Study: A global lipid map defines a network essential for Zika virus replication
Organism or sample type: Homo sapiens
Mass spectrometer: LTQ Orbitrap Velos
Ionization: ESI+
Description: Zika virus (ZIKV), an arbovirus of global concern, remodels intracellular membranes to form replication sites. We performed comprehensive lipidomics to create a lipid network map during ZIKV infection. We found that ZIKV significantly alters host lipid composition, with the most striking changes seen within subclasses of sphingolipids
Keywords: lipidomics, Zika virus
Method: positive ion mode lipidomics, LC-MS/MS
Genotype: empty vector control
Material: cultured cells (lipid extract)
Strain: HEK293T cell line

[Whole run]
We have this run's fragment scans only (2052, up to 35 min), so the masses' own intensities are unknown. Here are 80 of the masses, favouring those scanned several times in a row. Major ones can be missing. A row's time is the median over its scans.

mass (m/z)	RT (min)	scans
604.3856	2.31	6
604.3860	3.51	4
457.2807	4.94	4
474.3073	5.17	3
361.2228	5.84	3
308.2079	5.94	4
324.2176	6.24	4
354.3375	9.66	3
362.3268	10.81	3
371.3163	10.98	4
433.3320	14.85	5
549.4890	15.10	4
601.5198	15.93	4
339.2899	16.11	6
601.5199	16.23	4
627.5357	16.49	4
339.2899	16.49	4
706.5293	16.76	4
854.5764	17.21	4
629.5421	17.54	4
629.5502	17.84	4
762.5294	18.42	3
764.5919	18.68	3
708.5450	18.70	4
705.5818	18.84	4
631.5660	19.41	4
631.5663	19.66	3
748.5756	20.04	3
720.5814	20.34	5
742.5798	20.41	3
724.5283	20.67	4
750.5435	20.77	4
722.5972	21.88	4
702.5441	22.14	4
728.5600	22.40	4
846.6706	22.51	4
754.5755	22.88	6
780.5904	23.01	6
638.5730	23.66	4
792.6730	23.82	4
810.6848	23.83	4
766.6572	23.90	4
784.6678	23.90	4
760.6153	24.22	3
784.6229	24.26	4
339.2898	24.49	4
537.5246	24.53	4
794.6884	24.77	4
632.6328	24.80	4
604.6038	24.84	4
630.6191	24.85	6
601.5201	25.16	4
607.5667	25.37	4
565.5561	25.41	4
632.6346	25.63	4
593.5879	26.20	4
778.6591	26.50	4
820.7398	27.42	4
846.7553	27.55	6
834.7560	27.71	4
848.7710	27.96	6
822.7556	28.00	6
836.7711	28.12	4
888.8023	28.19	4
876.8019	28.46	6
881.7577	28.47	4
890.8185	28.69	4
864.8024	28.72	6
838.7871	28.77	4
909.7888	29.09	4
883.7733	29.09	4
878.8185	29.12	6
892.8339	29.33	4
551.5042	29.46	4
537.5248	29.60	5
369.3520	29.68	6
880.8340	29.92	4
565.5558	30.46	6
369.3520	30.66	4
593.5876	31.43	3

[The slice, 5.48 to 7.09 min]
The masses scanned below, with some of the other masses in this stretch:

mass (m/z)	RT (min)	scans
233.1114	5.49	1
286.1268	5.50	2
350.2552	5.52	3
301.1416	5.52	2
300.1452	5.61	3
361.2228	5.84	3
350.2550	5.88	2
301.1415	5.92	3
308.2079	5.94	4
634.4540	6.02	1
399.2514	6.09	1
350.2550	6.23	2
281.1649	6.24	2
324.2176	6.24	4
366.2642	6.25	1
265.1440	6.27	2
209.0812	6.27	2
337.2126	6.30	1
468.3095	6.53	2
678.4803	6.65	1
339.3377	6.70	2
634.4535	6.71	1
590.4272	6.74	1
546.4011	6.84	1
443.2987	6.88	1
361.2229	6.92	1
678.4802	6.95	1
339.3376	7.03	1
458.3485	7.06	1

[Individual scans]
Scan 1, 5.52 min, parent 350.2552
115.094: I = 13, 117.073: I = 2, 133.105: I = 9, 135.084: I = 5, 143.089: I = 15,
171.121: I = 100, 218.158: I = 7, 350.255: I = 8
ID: Ranked ion formulas (unconfirmed): C18H40NOS2+ 0.21. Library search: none.

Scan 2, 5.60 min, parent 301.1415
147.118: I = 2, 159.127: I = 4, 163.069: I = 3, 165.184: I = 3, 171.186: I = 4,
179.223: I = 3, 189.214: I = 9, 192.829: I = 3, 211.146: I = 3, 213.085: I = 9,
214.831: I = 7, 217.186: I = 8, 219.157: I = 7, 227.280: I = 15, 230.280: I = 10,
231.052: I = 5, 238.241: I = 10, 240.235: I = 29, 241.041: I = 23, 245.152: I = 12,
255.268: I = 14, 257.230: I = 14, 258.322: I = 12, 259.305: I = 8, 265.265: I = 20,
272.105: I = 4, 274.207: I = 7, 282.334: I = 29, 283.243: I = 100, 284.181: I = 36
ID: Ion formula C16H22NaO4+; adduct and structure open. This ion alone may not settle the call. Some main peaks are unassigned, so the spectrum may be mixed.

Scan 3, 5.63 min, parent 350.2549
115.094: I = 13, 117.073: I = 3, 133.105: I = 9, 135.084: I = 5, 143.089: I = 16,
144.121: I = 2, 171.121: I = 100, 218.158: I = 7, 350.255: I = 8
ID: Ranked ion formulas (unconfirmed): C18H40NOS2+ 0.21. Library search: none.

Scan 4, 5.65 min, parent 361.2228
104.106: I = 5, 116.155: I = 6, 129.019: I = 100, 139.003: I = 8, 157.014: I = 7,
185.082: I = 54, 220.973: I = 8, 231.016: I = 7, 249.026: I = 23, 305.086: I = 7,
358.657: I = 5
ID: Likely Tributyl citrate, CCCCOC(=O)CC(O)(CC(=O)OCCCC)C(=O)OCCCC (C18H32O7, [M+H]+). Confidence 0.90. Class: Carboxylic acids and derivatives.
Peak formulas, by exact mass:
  129.019 C5H5O4+
  157.014 C6H5O5+
  185.082 C9H13O4+ (C9H20O3 lost)
Ranked candidates for C18H32O7 [M+H]+:
  Tributyl citrate, CCCCOC(=O)CC(O)(CC(=O)OCCCC)C(=O)OCCCC (0.90)
  none of these (0.10)

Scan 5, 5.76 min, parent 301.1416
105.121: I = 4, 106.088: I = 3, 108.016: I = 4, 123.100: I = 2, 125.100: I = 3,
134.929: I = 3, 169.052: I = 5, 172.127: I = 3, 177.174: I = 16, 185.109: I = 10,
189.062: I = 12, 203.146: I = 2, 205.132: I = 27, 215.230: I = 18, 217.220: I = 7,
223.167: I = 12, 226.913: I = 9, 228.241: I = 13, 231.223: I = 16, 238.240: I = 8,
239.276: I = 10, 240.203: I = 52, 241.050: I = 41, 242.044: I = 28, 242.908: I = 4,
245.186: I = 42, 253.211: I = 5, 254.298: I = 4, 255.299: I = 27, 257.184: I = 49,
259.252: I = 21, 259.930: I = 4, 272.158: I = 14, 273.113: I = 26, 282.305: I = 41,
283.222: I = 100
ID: Ion formula C16H22NaO4+; adduct and structure open. This ion alone may not settle the call. Some main peaks are unassigned, so the spectrum may be mixed.

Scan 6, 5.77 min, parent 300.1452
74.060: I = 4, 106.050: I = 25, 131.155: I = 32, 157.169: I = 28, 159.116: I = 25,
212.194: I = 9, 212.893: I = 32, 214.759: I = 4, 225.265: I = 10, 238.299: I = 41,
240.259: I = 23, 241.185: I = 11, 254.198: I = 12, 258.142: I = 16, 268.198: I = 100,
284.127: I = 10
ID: Fragments with one fitting formula: 106.050 C3H8NO3+. No formula scored well. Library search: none.

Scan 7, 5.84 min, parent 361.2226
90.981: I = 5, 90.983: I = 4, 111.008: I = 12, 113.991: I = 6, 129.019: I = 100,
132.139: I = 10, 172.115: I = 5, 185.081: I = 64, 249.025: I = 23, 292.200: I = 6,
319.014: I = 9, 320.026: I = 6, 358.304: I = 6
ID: Likely Tributyl citrate, CCCCOC(=O)CC(O)(CC(=O)OCCCC)C(=O)OCCCC (C18H32O7, [M+H]+). Confidence 0.87. Class: Carboxylic acids and derivatives.
Peak formulas, by exact mass:
  111.008 C5H3O3+
  129.019 C5H5O4+
  185.081 C9H13O4+ (C9H20O3 lost)
Ranked candidates for C18H32O7 [M+H]+:
  Tributyl citrate, CCCCOC(=O)CC(O)(CC(=O)OCCCC)C(=O)OCCCC (0.87)
  none of these (0.13)

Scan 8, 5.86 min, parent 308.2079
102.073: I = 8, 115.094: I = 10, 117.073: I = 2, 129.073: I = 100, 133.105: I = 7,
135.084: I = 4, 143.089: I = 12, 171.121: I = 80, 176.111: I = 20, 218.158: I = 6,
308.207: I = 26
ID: Ranked ion formulas (unconfirmed): C15H34NOS2+ 0.10. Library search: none.

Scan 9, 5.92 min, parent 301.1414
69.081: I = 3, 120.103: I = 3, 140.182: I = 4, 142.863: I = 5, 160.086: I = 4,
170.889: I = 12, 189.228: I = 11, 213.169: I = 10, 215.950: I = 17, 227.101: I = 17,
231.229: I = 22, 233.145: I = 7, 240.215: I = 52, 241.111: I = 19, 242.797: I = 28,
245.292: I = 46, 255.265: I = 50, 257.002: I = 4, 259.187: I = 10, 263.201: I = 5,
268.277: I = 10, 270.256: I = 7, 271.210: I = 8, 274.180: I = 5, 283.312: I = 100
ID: Ion formula C16H22NaO4+; adduct and structure open. This ion alone may not settle the call. Some main peaks are unassigned, so the spectrum may be mixed.

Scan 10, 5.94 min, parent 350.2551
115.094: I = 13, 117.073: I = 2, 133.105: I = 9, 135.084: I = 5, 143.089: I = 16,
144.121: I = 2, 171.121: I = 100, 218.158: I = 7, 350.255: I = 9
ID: Ranked ion formulas (unconfirmed): C18H40NOS2+ 0.17. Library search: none.

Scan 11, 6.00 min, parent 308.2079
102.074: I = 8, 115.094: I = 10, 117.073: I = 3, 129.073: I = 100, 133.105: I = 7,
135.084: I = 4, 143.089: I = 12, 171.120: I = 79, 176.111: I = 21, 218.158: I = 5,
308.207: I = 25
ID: Ranked ion formulas (unconfirmed): C15H34NOS2+ 0.10. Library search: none.

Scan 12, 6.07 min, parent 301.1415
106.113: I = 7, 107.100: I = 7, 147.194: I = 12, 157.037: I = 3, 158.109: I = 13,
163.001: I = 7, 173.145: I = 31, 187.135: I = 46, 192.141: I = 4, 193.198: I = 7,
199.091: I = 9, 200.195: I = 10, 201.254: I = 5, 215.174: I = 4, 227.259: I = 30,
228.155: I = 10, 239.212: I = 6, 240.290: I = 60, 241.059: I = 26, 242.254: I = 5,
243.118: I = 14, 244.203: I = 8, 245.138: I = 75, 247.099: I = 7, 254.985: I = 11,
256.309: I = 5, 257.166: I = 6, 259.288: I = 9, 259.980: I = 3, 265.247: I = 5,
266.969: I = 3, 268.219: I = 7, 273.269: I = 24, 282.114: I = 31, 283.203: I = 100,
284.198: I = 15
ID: Tentative composition C16H22NaO4+. This ion alone may not settle the call. Some main peaks are unassigned, so the spectrum may be mixed.

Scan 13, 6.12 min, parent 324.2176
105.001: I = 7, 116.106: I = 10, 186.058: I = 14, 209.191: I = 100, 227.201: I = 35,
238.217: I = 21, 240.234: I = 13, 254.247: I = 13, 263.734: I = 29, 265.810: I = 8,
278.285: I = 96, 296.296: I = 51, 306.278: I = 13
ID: Tentative composition C18H30NO4+. A better scan would help confirm this.

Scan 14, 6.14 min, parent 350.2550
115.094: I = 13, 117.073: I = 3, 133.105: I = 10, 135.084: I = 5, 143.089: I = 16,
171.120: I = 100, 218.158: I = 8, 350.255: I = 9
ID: Ranked ion formulas (unconfirmed): C18H40NOS2+ 0.21. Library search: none.

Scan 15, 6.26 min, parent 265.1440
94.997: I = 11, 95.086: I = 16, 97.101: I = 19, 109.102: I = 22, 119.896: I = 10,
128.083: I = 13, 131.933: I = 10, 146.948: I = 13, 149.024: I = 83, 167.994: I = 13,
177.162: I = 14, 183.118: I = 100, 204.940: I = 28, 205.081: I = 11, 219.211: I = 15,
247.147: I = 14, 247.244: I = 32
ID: Ion formula C15H21O4+; adduct and structure open. Confidence 0.93.
Peak formulas, by exact mass:
  95.086 C7H11+ (C8H10O4 lost)
  97.101 C7H13+ (C8H8O4 lost)
  109.102 C8H13+ (C7H8O4 lost)
  149.024 C8H5O3+ (C7H16O lost)
  183.118 C14H15+

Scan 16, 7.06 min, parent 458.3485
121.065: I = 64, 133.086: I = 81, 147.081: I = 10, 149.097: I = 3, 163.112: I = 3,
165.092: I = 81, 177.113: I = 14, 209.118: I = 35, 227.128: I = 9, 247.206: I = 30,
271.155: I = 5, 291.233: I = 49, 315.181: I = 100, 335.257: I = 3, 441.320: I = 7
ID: Likely formula C25H44O6 ([M+NH4]+, ion C25H48NO6+). Confidence 1.00. Class: Benzene and substituted derivatives.
Peak formulas, by exact mass:
  121.065 C8H9O+
  147.081 C10H11O+
  165.092 C10H13O2+
  209.118 C12H17O3+
  227.128 C12H19O4+
  247.206 C17H27O+
  271.155 C14H23O5+ (C11H25NO lost)
  315.181 C16H27O6+ (C9H21N lost)
Ranked candidates for C25H44O6 [M+NH4]+:
  CCCCCCC(C)(C)c1ccc(OCCOCCOCCOCCOCCO)cc1 (0.43)
  CCCCCCCCCc1ccc(OCCOCCOCCOCCOCCO)cc1 (0.11)
  CCCCCC(C)(CC)c1ccc(OCCOCCOCCOCCOCCO)cc1 (0.04)
  CCC(C)CCC(CC)c1ccc(OCCOCCOCCOCCOCCO)cc1 (0.04)
  none of these (0.38)

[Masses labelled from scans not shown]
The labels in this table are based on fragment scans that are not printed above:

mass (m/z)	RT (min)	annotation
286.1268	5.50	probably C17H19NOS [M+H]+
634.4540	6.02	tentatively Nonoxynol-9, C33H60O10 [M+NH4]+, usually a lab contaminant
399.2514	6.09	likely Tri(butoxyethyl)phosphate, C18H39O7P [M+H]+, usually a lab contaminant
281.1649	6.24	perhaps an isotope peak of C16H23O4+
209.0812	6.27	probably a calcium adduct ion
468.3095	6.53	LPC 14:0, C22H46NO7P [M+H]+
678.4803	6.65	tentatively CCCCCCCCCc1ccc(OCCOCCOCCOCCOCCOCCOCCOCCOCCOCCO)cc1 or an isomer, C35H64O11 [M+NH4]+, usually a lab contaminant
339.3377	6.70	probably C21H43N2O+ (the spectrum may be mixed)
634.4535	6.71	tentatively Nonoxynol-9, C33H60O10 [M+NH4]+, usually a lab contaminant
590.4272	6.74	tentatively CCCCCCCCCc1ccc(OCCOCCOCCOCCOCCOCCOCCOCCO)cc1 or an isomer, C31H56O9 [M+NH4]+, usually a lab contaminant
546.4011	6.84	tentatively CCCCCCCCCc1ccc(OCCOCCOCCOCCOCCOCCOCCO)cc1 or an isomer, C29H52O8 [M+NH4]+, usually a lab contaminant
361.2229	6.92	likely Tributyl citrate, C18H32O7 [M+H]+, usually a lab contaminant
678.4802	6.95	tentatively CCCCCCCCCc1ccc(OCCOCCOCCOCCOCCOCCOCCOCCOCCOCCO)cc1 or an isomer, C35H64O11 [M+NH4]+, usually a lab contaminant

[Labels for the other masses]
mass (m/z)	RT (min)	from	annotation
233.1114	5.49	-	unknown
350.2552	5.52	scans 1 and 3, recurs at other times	unknown (perhaps background, or a peak's tail)
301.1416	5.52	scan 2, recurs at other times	probably C16H22NaO4+ (the spectrum may be mixed) (perhaps background, or a peak's tail)
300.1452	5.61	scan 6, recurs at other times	unknown (perhaps background, or a peak's tail)
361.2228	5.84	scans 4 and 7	likely Tributyl citrate, C18H32O7 [M+H]+, usually a lab contaminant
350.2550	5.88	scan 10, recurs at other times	unknown (perhaps background, or a peak's tail)
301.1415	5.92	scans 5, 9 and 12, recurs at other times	probably C16H22NaO4+ (the spectrum may be mixed) (perhaps background, or a peak's tail)
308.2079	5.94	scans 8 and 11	unknown
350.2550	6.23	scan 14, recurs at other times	unknown (perhaps background, or a peak's tail)
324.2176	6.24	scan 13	tentatively C18H30NO4+
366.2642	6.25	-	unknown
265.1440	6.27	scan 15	C15H21O4+
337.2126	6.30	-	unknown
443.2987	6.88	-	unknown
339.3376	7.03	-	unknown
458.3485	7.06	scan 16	probably C25H44O6 [M+NH4]+, in a PEG-type series, so probably a contaminant